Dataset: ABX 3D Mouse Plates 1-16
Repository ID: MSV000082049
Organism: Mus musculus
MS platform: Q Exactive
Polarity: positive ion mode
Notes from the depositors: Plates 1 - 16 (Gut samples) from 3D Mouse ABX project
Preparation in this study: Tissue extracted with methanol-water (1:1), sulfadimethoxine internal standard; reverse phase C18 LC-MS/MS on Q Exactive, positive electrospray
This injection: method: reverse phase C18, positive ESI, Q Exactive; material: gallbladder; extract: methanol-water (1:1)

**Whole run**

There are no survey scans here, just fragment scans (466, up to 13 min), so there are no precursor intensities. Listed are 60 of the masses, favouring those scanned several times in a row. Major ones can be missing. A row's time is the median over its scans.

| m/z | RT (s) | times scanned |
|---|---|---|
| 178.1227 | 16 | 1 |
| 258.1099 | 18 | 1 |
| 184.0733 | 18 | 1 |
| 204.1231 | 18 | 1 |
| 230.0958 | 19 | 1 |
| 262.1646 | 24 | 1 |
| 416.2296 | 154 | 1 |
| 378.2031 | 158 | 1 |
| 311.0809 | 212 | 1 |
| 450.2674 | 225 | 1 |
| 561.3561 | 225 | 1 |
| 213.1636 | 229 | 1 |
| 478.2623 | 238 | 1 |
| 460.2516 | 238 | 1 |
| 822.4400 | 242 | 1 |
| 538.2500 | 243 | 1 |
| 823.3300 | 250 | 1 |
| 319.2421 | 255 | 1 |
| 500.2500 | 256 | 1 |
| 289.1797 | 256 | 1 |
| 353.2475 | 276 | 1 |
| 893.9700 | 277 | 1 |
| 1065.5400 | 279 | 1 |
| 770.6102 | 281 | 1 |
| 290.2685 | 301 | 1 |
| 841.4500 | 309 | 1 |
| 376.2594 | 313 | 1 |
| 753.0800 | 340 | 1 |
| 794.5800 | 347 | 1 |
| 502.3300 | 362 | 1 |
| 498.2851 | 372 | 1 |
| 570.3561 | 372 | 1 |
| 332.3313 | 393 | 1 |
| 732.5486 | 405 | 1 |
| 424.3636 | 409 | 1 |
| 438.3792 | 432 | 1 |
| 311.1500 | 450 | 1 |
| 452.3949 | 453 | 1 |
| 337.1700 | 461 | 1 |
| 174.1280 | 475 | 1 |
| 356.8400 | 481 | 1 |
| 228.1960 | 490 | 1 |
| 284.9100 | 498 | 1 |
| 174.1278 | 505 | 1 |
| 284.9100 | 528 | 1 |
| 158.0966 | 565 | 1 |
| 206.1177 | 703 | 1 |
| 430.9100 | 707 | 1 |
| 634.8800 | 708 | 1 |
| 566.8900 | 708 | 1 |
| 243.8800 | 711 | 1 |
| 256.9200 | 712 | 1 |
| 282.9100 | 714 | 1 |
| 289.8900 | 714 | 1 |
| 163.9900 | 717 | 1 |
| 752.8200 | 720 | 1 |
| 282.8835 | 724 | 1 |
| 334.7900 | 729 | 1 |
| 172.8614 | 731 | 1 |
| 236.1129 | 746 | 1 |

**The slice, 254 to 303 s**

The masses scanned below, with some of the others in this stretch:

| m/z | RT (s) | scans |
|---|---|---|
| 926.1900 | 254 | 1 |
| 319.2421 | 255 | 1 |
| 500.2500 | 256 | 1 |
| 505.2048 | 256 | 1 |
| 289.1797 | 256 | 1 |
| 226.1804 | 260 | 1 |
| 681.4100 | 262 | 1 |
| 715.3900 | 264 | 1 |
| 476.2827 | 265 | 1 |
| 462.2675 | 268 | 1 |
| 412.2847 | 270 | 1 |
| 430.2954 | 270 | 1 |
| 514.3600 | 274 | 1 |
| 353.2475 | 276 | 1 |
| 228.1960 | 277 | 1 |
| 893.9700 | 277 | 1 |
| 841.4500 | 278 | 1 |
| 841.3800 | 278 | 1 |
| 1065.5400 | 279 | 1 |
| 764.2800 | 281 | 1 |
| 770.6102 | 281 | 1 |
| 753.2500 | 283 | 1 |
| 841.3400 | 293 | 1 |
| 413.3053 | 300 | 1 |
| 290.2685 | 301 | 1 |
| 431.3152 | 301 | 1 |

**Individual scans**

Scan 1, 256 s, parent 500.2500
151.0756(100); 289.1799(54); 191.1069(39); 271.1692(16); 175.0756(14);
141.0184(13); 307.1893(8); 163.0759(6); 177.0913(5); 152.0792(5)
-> C24H38NO10+; most likely C24H34O10 as [M+NH4]+. No structure assigned.
Peaks: m/z 289.1799 C18H25O3+; m/z 271.1692 C18H23O2+; m/z 191.1069 C12H15O2+; m/z 177.0913 C11H13O2+; m/z 175.0756 C11H11O2+; m/z 163.0759 C10H11O2+; m/z 151.0756 C9H11O2+; m/z 141.0184 C6H5O4+

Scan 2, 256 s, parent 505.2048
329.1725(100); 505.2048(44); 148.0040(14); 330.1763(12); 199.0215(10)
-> Appears at about the same time as scan 1, and the two masses fit one molecule, C24H34O10, as [M+NH4]+ there and [M+Na]+ here. So this ion is probably C24H34NaO10+.
Peaks: m/z 505.2048 precursor; m/z 329.1725 C18H26NaO4+ loss of C6H8O6; m/z 199.0215 C6H8NaO6+

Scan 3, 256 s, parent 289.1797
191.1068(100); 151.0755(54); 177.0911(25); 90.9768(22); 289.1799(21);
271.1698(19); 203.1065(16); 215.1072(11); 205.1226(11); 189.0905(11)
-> Composition C18H25O3+; not identified further.
Peaks: m/z 289.1799 precursor; m/z 271.1698 C18H23O2+ loss of H2O; m/z 215.1072 C14H15O2+ loss of C4H10O; m/z 205.1226 C13H17O2+ loss of C5H8O; m/z 203.1065 C13H15O2+ loss of C5H10O; m/z 191.1068 C12H15O2+ loss of C6H10O; m/z 189.0905 C12H13O2+ loss of C6H12O; m/z 177.0911 C11H13O2+ loss of C7H12O; m/z 151.0755 C9H11O2+ loss of C9H14O

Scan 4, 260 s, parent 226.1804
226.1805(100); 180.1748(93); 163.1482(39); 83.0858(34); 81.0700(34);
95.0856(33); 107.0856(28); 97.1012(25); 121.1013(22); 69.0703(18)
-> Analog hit: FA 13:1;O2 | [M+H-H2O]+ | delta -0.9840 | +HN -O. (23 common, 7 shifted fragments) That gives C13H24NO2+. Likely change: O replaced by NH (such as acid to amide). The link is tentative.
Peaks: m/z 226.1805 precursor; m/z 180.1748 C12H22N+ loss of CH2O2; m/z 163.1482 C12H19+ loss of CH5NO2; m/z 121.1013 C9H13+ loss of C4H11NO2; m/z 107.0856 C8H11+ loss of C5H13NO2; m/z 97.1012 C7H13+ loss of C6H11NO2; m/z 95.0856 C7H11+ loss of C6H13NO2; m/z 83.0858 C6H11+ loss of C7H13NO2; m/z 81.0700 C6H9+ loss of C7H15NO2; m/z 69.0703 C5H9+ loss of C8H15NO2

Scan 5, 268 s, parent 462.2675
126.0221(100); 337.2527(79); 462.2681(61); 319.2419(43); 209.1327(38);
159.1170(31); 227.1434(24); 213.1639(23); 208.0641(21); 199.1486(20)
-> Ion formula probably C26H40NO4S+.
Peaks: m/z 462.2681 precursor; m/z 337.2527 C24H33O+ loss of C2H7NO3S; m/z 319.2419 C24H31+; m/z 227.1434 C16H19O+; m/z 213.1639 C16H21+; m/z 209.1327 C16H17+; m/z 208.0641 C7H14NO4S+; m/z 199.1486 C15H19+; m/z 159.1170 C12H15+; m/z 126.0221 C2H8NO3S+

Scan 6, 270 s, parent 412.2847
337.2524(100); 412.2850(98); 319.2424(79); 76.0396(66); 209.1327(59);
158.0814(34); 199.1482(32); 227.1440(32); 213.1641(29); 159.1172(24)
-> Composition C26H38NO3+; not identified further.
Peaks: m/z 412.2850 precursor; m/z 337.2524 C24H33O+ loss of C2H5NO2; m/z 319.2424 C24H31+ loss of C2H7NO3; m/z 227.1440 C16H19O+ loss of C10H19NO2; m/z 213.1641 C16H21+ loss of C10H17NO3; m/z 209.1327 C16H17+; m/z 199.1482 C15H19+; m/z 159.1172 C12H15+; m/z 158.0814 C7H12NO3+; m/z 76.0396 C2H6NO2+

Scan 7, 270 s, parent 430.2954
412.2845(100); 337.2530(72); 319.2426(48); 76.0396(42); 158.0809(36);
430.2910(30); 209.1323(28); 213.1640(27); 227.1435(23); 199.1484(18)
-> [M+H-2H2O]+, C26H43NO6, CC(CCC(=O)NCC(=O)O)C1CCC2C3C(O)CC4CC(O)CCC4(C)C3CC(O)C12C, glycocholic acid [level 2].
Peaks: m/z 430.2910 precursor; m/z 412.2845 C26H38NO3+ loss of H2O; m/z 337.2530 C24H33O+ loss of C2H7NO3; m/z 319.2426 C24H31+; m/z 227.1435 C16H19O+; m/z 213.1640 C16H21+; m/z 209.1323 C16H17+; m/z 199.1484 C15H19+; m/z 158.0809 C7H12NO3+; m/z 76.0396 C2H6NO2+

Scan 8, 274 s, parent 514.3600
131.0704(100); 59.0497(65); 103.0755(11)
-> C24H52NO10+; most likely C24H48O10 as [M+NH4]+. No structure assigned.
Candidates for C24H48O10 [M+NH4]+, with the chance of each: 0.16 CC(O)COC(C)COC(C)COC(C)COC(C)COC(C)COC(C)COC(C)C(=O)O (in silico); 0.08 CC(O)COC(C)COC(C)COC(C)C(=O)OC(C)COC(C)COC(C)COC(C)CO; 0.04 CC(O)COC(C)COC(C)COC(C)COC(C)COC(C)COC(C)COCCC(=O)O; 0.72 something else
Peaks: m/z 131.0704 C6H11O3+; m/z 103.0755 C5H11O2+; m/z 59.0497 C3H7O+

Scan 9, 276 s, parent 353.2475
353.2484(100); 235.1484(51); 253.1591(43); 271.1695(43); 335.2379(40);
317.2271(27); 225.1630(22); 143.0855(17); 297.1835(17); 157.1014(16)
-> Composition C24H33O2+; not identified further.
Peaks: m/z 353.2484 precursor; m/z 335.2379 C24H31O+ loss of H2O; m/z 317.2271 C24H29+ loss of 2 H2O; m/z 271.1695 C18H23O2+ loss of C6H10; m/z 253.1591 C18H21O+ loss of C6H12O; m/z 235.1484 C18H19+ loss of C6H14O2; m/z 157.1014 C12H13+ loss of C12H20O2; m/z 143.0855 C11H11+

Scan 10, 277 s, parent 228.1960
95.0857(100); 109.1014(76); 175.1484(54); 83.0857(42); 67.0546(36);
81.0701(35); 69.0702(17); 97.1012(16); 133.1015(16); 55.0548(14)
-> Composition C13H26NO2+; not identified further.
Peaks: m/z 175.1484 C13H19+ loss of 2 H2O + NH3; m/z 133.1015 C10H13+; m/z 109.1014 C8H13+ loss of C5H13NO2; m/z 97.1012 C7H13+ loss of C6H13NO2; m/z 95.0857 C7H11+ loss of C6H15NO2; m/z 83.0857 C6H11+ loss of C7H15NO2; m/z 81.0701 C6H9+ loss of C7H17NO2; m/z 69.0702 C5H9+ loss of C8H17NO2; m/z 67.0546 C5H7+ loss of C8H19NO2; m/z 55.0548 C4H7+ loss of C9H19NO2

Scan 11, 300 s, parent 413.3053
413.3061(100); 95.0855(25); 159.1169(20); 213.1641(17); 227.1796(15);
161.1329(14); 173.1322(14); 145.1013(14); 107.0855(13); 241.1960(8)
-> Composition C27H41O3+; not identified further.
Peaks: m/z 413.3061 precursor; m/z 241.1960 C18H25+ loss of C9H16O3; m/z 227.1796 C17H23+ loss of C10H18O3; m/z 213.1641 C16H21+; m/z 173.1322 C13H17+; m/z 161.1329 C12H17+; m/z 159.1169 C12H15+; m/z 145.1013 C11H13+; m/z 107.0855 C8H11+; m/z 95.0855 C7H11+

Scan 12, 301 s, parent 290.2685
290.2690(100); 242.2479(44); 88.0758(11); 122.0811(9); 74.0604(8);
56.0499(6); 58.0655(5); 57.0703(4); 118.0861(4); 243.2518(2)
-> C16H36NO3+; most likely C16H35NO3 as [M+H]+. No structure assigned.
Candidates for C16H35NO3 [M+H]+, with the chance of each: 0.49 N,N-bis(2-hydroxyethyl)dodecan-1-amine oxide, CCCCCCCCCCCC[N+]([O-])(CCO)CCO; 0.51 something else
Peaks: m/z 290.2690 precursor; m/z 242.2479 C15H32NO+ loss of CH4O2; m/z 122.0811 C4H12NO3+ loss of C12H24; m/z 118.0861 C5H12NO2+ loss of C11H24O; m/z 88.0758 C4H10NO+; m/z 74.0604 C3H8NO+; m/z 58.0655 C3H8N+; m/z 57.0703 C4H9+; m/z 56.0499 C3H6N+

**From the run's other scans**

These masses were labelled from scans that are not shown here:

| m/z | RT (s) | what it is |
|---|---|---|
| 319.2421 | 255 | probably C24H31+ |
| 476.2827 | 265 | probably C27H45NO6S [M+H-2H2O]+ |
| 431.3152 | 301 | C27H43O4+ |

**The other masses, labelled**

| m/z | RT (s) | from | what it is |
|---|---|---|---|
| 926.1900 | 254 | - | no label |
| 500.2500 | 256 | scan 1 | probably C24H34O10 [M+NH4]+ |
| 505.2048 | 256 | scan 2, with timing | probably [M+Na]+ of the molecule that gives 500.2500 (C24H34O10) |
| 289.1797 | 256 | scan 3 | C18H25O3+ |
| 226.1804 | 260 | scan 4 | C13H24NO2+ |
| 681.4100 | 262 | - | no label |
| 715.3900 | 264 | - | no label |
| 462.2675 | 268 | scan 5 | tentatively C26H40NO4S+ |
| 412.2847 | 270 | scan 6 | C26H38NO3+ |
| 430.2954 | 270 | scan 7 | putatively glycocholic acid, C26H43NO6 [M+H-2H2O]+ |
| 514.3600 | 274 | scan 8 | probably C24H48O10 [M+NH4]+ |
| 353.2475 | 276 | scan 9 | C24H33O2+ |
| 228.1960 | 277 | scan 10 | C13H26NO2+ |
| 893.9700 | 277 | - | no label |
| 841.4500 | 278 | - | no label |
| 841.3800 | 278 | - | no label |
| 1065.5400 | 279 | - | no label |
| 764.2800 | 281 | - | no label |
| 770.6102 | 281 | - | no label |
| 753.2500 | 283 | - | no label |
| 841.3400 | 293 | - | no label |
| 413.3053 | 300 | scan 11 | C27H41O3+ |
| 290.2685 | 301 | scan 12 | probably C16H35NO3 [M+H]+ |

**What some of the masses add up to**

- At 256 s, 2 masses probably come from one molecule, C24H34O10: 500.2500 [M+NH4]+ and 505.2048 [M+Na]+.